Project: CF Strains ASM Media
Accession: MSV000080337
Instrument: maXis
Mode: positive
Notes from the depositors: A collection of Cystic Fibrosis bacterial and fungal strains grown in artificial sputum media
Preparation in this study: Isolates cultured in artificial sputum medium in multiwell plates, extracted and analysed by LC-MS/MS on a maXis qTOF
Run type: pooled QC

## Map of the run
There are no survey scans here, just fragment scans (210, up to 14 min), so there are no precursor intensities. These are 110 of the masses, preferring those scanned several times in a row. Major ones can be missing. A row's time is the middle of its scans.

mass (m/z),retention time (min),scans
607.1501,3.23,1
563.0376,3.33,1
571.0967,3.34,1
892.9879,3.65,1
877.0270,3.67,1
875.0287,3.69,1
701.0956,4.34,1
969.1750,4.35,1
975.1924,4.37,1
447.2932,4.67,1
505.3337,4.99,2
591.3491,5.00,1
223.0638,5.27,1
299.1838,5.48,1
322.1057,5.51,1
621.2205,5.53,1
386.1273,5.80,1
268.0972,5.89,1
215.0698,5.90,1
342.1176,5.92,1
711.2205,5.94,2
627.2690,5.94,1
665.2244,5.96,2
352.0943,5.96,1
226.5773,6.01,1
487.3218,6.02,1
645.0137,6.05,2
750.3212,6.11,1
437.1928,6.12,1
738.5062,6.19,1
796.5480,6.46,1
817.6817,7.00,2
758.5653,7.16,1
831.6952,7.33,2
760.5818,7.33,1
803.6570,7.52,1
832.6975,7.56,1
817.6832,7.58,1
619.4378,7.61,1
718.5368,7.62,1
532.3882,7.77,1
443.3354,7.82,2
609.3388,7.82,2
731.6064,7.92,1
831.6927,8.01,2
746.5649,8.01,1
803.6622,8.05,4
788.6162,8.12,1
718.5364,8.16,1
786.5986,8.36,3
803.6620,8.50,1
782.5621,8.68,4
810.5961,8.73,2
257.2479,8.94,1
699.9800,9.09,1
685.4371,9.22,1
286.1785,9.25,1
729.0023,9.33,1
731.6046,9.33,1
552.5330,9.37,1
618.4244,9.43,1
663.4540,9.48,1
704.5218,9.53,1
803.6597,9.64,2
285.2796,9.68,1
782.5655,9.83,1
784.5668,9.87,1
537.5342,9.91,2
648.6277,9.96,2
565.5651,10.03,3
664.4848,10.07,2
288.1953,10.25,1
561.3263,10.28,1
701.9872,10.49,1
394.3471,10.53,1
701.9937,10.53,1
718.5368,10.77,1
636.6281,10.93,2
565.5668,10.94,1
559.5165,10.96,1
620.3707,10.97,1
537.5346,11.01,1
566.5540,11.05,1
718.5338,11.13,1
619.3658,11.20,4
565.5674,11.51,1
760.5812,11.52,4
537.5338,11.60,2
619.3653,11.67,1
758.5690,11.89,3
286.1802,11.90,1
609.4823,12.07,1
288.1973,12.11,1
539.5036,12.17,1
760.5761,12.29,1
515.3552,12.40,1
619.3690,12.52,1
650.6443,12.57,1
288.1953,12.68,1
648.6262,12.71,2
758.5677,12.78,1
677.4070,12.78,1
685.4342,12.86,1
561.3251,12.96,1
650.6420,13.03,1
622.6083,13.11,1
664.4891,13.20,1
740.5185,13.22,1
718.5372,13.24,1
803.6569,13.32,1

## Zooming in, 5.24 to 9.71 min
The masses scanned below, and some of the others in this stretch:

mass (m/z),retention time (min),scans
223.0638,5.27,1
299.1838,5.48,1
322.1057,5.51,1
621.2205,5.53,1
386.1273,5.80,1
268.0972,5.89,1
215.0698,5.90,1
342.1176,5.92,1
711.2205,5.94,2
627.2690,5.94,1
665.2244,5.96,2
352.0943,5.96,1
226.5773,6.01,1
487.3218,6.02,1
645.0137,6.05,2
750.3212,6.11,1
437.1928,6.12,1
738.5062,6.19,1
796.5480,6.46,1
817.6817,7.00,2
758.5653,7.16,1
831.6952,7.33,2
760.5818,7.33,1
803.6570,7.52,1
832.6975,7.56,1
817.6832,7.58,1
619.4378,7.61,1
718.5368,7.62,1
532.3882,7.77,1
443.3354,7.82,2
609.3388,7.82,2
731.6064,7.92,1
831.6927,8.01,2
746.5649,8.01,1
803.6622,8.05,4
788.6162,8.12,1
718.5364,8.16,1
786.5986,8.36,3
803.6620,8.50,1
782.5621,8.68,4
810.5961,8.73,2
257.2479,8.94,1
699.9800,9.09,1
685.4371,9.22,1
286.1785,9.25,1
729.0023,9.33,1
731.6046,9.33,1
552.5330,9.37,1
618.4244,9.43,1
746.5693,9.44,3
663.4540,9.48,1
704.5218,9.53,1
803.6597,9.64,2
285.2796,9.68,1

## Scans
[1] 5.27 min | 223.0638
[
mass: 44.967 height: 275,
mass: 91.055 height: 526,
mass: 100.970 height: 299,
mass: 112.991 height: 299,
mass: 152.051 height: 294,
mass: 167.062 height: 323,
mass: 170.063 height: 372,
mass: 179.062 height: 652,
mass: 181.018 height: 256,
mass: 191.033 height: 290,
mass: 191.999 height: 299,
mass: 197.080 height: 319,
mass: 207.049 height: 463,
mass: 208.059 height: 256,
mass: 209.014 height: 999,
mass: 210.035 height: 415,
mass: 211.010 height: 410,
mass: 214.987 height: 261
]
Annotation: Small ions: 91.055 C7H7+. Possible markers: 91.055 (benzyl or tropylium).

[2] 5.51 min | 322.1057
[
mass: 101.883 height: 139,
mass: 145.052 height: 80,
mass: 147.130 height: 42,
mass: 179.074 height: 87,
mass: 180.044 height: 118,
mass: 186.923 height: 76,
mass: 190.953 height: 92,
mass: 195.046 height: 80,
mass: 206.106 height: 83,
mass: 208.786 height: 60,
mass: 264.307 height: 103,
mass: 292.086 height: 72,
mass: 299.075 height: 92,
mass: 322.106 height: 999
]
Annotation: Tentative composition C17H17NNaO4+. This ion alone may not settle the call.

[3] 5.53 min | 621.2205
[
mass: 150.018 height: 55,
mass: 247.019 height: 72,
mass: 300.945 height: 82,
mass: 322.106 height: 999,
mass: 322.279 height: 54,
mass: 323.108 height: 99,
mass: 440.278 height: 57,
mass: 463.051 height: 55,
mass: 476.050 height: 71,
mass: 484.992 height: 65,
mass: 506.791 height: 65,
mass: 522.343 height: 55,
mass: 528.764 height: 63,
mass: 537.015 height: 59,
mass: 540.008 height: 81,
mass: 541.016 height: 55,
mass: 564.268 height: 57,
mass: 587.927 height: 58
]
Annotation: Tentative composition C34H34N2NaO8+. This scan alone may not settle the call.
Peak assignments:
150.018 C7H4NO3+

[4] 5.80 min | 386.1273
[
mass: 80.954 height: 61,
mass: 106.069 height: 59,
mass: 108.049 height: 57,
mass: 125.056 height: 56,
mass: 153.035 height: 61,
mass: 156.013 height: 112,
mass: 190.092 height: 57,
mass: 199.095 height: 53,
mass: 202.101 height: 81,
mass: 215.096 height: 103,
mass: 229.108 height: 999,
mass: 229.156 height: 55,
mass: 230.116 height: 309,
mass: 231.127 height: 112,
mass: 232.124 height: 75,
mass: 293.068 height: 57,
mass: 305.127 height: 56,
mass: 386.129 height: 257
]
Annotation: C18H20N5O3S+; most likely C18H19N5O3S as [M+H]+. No structure assigned.
Peak assignments:
386.129 precursor
229.108 C12H13N4O+
215.096 C8H15N4OS+
108.049 C3H10NOS+
106.069 C4H12NS+

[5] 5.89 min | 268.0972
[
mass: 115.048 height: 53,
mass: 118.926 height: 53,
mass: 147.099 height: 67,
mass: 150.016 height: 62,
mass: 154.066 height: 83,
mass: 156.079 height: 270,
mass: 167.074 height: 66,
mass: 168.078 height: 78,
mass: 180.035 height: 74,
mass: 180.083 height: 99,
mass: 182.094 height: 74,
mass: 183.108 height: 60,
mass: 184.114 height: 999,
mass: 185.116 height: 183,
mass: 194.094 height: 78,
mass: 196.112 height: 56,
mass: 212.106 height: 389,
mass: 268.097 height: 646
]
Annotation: Tentative composition C16H14NO3+.
Peak assignments:
268.097 precursor
212.106 C14H14NO+ (loss of C2O2)
196.112 C14H14N+ (loss of C2O3)
184.114 C13H14N+ (loss of C3O3)
154.066 C11H8N+

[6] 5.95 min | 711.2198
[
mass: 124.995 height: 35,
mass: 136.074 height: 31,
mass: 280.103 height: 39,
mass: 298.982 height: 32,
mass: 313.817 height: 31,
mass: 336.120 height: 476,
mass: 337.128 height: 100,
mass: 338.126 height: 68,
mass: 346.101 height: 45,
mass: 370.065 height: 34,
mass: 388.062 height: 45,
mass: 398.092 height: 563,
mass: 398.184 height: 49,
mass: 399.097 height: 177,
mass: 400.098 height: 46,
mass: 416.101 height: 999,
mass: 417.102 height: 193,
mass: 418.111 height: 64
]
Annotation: Candidate ion formulas, none certain: C26H39N4O19+ 0.09.

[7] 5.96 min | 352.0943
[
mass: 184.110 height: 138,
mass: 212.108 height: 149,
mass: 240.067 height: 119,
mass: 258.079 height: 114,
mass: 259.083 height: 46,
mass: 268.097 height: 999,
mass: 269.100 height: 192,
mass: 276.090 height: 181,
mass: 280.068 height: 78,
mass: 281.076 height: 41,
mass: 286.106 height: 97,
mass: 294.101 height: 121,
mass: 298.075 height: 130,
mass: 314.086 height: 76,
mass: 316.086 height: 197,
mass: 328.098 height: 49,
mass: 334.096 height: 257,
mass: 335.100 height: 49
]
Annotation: [M+K]+ of C18H19NO4, probably Coumarin 314, CCOC(=O)c1cc2cc3c4c(c2oc1=O)CCCN4CCC3.
Chance of each structure for C18H19NO4 [M+K]+:
Coumarin 314, CCOC(=O)c1cc2cc3c4c(c2oc1=O)CCCN4CCC3 (82%)
not listed (18%)
Peak assignments:
286.106 C16H16NO4+ (loss of C2H3K)
268.097 C16H14NO3+ (loss of C2H5KO)
240.067 C14H10NO3+
212.108 C14H14NO+

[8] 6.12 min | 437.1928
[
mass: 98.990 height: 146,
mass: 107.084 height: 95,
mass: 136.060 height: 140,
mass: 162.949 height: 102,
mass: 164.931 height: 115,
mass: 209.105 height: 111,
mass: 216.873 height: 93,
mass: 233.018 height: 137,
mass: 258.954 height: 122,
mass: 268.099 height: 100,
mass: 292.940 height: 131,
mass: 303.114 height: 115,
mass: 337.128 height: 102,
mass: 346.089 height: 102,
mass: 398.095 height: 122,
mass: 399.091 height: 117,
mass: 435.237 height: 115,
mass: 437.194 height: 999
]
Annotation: Tentative composition C24H30NaO6+. This scan alone may not settle the call. Much of the strong signal is not assigned to this ion.

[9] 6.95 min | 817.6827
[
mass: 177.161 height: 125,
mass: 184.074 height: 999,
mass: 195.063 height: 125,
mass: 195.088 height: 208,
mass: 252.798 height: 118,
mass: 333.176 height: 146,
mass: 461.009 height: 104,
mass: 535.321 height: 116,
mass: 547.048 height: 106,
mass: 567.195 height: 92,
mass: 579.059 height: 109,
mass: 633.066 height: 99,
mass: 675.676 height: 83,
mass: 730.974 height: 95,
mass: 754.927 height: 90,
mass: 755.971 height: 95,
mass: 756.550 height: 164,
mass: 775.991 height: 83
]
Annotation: A weak lead: PC O-38:2, C46H90NO7P, [M+NH4]+.

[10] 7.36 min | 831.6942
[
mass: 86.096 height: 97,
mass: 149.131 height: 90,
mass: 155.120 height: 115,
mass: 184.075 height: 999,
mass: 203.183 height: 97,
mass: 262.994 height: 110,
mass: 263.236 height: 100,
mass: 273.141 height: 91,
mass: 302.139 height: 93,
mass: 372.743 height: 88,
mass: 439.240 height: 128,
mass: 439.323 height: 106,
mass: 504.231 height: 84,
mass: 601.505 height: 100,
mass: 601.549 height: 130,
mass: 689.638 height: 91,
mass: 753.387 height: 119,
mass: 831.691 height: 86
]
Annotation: Tentative composition C47H96N2O7P+.
Peak assignments:
831.691 precursor
263.236 C18H31O+
86.096 C5H12N+

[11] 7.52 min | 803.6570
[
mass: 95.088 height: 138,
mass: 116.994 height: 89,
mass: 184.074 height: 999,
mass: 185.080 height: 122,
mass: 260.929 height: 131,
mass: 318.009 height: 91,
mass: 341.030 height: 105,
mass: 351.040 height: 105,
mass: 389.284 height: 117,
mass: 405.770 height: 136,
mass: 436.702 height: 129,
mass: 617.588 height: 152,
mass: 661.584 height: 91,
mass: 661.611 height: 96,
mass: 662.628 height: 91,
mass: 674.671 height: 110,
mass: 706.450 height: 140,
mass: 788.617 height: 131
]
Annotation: Tentative composition C45H92N2O7P+. This scan alone may not settle the call.
Peak assignments:
116.994 C2HN2O4+

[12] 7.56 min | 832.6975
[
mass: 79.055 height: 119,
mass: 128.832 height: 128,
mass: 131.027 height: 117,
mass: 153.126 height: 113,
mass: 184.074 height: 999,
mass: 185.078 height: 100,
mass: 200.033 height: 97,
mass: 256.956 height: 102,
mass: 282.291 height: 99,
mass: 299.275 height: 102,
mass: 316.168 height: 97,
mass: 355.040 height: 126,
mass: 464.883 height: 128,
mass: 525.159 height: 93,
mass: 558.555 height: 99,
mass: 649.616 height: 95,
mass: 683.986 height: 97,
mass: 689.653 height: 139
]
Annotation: Small ions: 79.055 C6H7+.

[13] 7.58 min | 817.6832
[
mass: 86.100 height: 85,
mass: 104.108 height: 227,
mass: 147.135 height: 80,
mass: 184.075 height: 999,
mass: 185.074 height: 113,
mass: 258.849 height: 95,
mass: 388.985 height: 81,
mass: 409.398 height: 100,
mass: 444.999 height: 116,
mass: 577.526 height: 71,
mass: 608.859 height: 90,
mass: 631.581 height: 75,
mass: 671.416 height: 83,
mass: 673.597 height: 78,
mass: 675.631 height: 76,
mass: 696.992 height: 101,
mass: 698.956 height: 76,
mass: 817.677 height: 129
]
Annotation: A weak lead: PC O-38:2, C46H90NO7P, [M+NH4]+.
Peak assignments:
817.677 precursor
631.581 C38H80O4P+
577.526 C36H69N2O3+
104.108 C5H14NO+

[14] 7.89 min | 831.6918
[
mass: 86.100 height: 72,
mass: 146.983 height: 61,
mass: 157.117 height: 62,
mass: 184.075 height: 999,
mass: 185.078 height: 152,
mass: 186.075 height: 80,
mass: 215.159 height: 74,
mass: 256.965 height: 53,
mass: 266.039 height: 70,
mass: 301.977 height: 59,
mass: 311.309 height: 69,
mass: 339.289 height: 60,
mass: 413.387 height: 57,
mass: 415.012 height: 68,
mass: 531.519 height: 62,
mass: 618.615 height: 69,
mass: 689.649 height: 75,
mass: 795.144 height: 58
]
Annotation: Tentative composition C47H96N2O7P+.
Peak assignments:
339.289 C21H39O3+
186.075 C8H12NO4+
146.983 C4H4O4P+

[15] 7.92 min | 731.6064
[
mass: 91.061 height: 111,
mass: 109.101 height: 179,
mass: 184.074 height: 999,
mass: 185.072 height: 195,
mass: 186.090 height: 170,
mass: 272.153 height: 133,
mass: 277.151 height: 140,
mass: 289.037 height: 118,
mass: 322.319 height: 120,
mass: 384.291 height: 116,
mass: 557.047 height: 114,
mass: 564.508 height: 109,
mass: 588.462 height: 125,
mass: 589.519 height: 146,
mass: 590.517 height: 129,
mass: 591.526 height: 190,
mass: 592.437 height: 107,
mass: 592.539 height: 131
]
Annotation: SM 36:1;O2, C41H83N2O6P, [M+H]+; sphingomyelin by its class-specific fragments.
Peak assignments:
592.539 C34H75NO4P+
564.508 C32H71NO4P+
384.291 C25H38NO2+
186.090 C5H17NO4P+
109.101 C8H13+

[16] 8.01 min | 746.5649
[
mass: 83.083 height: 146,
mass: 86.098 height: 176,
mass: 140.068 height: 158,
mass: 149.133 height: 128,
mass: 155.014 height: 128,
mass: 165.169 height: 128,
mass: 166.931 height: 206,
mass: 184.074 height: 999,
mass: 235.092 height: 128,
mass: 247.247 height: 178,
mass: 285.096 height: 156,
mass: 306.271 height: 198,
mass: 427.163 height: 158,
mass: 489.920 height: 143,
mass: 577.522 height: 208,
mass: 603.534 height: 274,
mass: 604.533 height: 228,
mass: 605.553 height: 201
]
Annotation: Tentative composition C41H81NO8P+.

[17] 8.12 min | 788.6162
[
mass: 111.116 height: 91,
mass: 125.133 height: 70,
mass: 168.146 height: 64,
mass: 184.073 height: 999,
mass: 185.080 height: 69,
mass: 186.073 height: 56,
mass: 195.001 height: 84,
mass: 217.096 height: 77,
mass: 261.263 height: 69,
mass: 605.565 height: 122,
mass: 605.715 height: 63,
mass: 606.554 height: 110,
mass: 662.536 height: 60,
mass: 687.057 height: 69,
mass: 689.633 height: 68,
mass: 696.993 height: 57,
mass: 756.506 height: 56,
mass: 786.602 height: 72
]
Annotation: Probably PC 36:1, C44H86NO8P, as [M+H]+.
Peak assignments:
606.554 C35H77NO4P+
185.080 C9H13O4+
184.073 C5H15NO4P+
125.133 C9H17+
111.116 C8H15+

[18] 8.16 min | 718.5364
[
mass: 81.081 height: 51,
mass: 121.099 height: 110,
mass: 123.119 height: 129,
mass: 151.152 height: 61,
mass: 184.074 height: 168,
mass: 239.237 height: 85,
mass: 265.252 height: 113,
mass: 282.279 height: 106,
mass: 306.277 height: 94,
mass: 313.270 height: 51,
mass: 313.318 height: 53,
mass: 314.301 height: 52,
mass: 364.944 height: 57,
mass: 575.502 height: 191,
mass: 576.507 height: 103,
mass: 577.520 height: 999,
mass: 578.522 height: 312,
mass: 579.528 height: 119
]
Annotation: Ion formula C39H77NO8P+; adduct and structure open. Class: Glycerophospholipids.
Peak assignments:
577.520 C37H69O4+
576.507 C33H71NO4P+
575.502 C37H67O4+
306.277 C20H36NO+
282.279 C18H36NO+
265.252 C18H33O+
239.237 C16H31O+
184.074 C5H15NO4P+

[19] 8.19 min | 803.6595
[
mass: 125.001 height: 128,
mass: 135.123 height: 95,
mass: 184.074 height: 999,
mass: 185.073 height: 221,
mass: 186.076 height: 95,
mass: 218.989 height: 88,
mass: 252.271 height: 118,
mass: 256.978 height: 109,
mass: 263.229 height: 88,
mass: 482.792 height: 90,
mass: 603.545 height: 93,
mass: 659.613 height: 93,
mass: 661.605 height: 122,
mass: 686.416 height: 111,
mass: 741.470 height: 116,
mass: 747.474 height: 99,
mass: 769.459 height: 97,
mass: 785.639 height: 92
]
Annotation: Tentative composition C45H92N2O7P+. This scan alone may not settle the call.
Peak assignments:
603.545 C36H76O4P+
252.271 C17H34N+
125.001 C2H6O4P+

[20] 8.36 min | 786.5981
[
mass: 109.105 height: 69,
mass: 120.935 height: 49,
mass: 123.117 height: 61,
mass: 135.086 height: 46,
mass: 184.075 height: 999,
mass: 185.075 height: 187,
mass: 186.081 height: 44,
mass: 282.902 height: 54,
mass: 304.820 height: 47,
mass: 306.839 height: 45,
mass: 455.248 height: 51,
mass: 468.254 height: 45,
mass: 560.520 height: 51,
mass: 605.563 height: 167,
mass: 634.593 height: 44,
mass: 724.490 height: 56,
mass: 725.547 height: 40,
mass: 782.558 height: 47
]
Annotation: Ion formula C44H85NO8P+; adduct and structure open.
Peak assignments:
725.547 C42H78O7P+ (loss of C2H7NO)
634.593 C37H81NO4P+
123.117 C9H15+

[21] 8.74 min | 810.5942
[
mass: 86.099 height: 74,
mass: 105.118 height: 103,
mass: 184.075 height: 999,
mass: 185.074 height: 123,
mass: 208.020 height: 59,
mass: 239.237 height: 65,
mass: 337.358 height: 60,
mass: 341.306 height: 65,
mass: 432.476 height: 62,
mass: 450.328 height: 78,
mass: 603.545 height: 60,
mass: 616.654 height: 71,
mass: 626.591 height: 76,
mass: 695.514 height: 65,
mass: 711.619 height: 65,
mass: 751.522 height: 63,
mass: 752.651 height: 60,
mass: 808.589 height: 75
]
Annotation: A weak lead: PC 38:4, C46H84NO8P, [M+H]+. This scan alone may not settle the call.
Peak assignments:
751.522 C43H76O8P+ (loss of C3H9N)
695.514 C44H72O4P+
603.545 C36H76O4P+
341.306 C21H41O3+
239.237 C16H31O+
208.020 C2H11NO8P+

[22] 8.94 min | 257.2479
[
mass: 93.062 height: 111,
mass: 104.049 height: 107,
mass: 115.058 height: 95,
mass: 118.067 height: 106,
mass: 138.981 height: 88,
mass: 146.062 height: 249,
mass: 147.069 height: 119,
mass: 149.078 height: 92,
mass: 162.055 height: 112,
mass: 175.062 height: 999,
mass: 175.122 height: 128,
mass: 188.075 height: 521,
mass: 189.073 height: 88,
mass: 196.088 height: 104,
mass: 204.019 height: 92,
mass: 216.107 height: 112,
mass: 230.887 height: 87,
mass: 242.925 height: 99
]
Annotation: Tentative composition C16H33O2+. This scan alone may not settle the call. Much of the strong signal is not assigned to this ion.

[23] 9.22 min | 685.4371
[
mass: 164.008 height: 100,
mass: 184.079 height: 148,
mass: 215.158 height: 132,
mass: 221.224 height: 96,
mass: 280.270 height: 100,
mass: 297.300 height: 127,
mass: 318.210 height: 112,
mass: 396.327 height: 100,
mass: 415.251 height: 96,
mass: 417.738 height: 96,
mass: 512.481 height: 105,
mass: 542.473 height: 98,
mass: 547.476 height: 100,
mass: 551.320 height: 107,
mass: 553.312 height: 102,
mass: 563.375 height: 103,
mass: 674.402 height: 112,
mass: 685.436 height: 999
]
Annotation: Tentative composition C42H63NaO4P+. This ion alone may not settle the call.

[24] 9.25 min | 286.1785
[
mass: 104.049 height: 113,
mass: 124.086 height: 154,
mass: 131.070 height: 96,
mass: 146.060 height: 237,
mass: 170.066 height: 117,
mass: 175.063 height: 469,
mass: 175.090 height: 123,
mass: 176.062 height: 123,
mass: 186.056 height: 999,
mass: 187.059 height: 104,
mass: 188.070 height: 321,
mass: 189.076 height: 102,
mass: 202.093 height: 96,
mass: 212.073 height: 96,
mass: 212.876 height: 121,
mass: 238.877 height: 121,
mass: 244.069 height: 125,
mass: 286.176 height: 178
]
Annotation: C18H24NO2+; most likely C18H23NO2 as [M+H]+. No structure assigned. This scan alone may not settle the call.
Chance of each structure for C18H23NO2 [M+H]+:
1-hydroxy-2-(non-1-en-1-yl)quinolin-4-one, CCCCCCCC=Cc1cc(=O)c2ccccc2n1O (24%)
not listed (76%)
Peak assignments:
188.070 C11H10NO2+ (loss of C7H14)
186.056 C11H8NO2+
146.060 C9H8NO+
104.049 C7H6N+

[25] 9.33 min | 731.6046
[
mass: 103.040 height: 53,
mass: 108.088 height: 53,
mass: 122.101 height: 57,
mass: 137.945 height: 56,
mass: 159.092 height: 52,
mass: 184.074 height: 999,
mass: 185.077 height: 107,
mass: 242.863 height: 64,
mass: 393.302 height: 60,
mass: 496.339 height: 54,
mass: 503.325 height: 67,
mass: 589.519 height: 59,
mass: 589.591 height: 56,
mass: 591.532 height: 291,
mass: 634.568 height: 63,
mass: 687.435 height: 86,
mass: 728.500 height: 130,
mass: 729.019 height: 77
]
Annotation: Level 3: SM 36:1;O2 | C41H83N2O6P | [M+H]+.
Peak assignments:
589.591 C40H77O2+
184.074 C5H15NO4P+
159.092 C10H11N2+
103.040 C4H7O3+

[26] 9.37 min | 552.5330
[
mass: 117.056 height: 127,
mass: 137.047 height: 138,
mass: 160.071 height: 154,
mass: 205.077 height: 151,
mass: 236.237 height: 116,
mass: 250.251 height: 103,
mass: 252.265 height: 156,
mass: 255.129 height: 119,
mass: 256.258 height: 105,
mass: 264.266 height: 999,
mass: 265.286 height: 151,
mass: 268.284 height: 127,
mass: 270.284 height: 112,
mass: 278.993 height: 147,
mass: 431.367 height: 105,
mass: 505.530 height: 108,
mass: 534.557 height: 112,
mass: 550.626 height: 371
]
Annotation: Tentative composition C35H70NO3+.

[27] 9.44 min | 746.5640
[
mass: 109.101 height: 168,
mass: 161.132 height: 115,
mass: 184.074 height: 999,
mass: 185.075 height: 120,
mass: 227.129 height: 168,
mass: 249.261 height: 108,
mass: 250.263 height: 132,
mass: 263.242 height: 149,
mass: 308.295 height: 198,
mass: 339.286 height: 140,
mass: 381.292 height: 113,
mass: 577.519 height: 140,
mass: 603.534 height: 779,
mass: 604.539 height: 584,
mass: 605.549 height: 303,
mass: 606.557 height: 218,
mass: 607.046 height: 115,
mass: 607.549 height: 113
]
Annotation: Tentative composition C41H81NO8P+.
Peak assignments:
606.557 C35H77NO4P+
605.549 C39H73O4+
604.539 C35H75NO4P+
603.534 C39H71O4+
577.519 C37H69O4+
308.295 C20H38NO+
227.129 C12H19O4+
184.074 C5H15NO4P+
161.132 C12H17+
109.101 C8H13+

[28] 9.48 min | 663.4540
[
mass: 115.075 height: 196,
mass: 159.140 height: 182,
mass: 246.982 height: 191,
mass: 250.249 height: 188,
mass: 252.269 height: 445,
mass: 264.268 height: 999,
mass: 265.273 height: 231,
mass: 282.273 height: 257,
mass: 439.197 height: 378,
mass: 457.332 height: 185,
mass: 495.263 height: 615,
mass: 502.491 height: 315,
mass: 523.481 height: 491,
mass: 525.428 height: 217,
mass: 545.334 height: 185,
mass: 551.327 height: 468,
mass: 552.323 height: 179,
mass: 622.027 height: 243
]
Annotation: Ion formula C42H64O4P+; adduct and structure open. This scan alone may not settle the call. Much of the strong signal is not assigned to this ion.

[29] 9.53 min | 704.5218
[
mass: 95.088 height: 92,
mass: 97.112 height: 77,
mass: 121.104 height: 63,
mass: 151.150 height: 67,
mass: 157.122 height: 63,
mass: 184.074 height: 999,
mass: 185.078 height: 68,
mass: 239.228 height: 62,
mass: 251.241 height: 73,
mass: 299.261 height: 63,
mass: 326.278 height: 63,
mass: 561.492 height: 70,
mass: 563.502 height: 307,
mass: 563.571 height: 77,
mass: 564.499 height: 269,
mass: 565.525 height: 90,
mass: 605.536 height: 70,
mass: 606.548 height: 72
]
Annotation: Ion formula C38H75NO8P+; adduct and structure open.
Peak assignments:
606.548 C38H72NO4+ (loss of H3PO4)
564.499 C35H66NO4+
563.502 C36H67O4+
561.492 C36H65O4+
184.074 C5H15NO4P+
157.122 C9H17O2+

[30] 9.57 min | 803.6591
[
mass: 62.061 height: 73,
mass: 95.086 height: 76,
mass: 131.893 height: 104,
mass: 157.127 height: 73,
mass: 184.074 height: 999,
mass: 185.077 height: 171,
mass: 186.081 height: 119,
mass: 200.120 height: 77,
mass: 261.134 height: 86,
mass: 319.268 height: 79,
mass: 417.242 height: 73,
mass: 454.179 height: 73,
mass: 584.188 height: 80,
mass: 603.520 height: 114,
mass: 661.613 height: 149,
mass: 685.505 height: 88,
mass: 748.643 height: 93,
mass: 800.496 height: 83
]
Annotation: A weak lead: SM 40:1;O3, C45H91N2O7P, [M+H]+. This scan alone may not settle the call.
Peak assignments:
184.074 C5H15NO4P+
95.086 C7H11+
62.061 C2H8NO+

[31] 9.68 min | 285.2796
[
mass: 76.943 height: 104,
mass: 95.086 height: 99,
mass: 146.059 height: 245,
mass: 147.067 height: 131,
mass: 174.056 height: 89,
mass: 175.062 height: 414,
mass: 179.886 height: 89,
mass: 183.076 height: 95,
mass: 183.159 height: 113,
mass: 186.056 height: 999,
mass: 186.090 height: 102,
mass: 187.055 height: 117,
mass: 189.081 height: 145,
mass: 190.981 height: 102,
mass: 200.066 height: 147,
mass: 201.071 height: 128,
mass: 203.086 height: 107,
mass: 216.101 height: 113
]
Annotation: No confident match or formula.

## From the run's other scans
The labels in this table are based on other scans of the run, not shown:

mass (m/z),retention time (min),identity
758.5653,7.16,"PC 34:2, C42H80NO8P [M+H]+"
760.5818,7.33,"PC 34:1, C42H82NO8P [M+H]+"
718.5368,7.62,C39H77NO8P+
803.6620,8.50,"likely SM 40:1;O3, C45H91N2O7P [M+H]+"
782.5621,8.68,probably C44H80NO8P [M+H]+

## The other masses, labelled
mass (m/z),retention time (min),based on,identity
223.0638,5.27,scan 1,unknown
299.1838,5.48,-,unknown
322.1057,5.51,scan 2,tentatively C17H17NNaO4+
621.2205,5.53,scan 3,tentatively C34H34N2NaO8+
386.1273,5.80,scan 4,probably C18H19N5O3S [M+H]+
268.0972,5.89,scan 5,tentatively C16H14NO3+
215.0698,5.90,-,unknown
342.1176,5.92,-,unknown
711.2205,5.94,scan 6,unknown
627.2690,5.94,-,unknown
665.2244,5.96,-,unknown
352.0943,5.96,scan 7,"likely Coumarin 314, C18H19NO4 [M+K]+, usually a lab contaminant"
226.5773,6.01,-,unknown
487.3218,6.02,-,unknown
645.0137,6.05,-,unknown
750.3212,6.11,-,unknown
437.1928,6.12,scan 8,tentatively C24H30NaO6+ (the spectrum may be mixed)
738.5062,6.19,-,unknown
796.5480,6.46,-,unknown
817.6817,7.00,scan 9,"tentatively PC O-38:2, C46H90NO7P [M+NH4]+"
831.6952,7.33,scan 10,tentatively C47H96N2O7P+
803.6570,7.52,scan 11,tentatively C45H92N2O7P+
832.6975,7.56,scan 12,unknown
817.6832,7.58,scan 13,"tentatively PC O-38:2, C46H90NO7P [M+NH4]+"
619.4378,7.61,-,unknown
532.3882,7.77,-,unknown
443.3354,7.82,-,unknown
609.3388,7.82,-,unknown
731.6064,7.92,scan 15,"SM 36:1;O2, C41H83N2O6P [M+H]+"
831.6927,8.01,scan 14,tentatively C47H96N2O7P+
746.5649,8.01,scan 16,tentatively C41H81NO8P+
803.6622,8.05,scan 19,tentatively C45H92N2O7P+
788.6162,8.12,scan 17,"likely PC 36:1, C44H86NO8P [M+H]+"
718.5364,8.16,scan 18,C39H77NO8P+
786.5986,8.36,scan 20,C44H85NO8P+
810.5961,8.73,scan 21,"tentatively PC 38:4, C46H84NO8P [M+H]+"
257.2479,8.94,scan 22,tentatively C16H33O2+ (the spectrum may be mixed)
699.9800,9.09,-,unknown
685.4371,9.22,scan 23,tentatively C42H63NaO4P+
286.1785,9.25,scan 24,probably C18H23NO2 [M+H]+
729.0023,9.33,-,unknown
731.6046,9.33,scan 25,"SM 36:1;O2, C41H83N2O6P [M+H]+"
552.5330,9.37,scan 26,tentatively C35H70NO3+
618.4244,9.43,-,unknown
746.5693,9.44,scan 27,tentatively C41H81NO8P+
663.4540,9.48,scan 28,probably C42H64O4P+ (the spectrum may be mixed)
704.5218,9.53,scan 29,C38H75NO8P+
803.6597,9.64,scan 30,"tentatively SM 40:1;O3, C45H91N2O7P [M+H]+"
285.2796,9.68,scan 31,unknown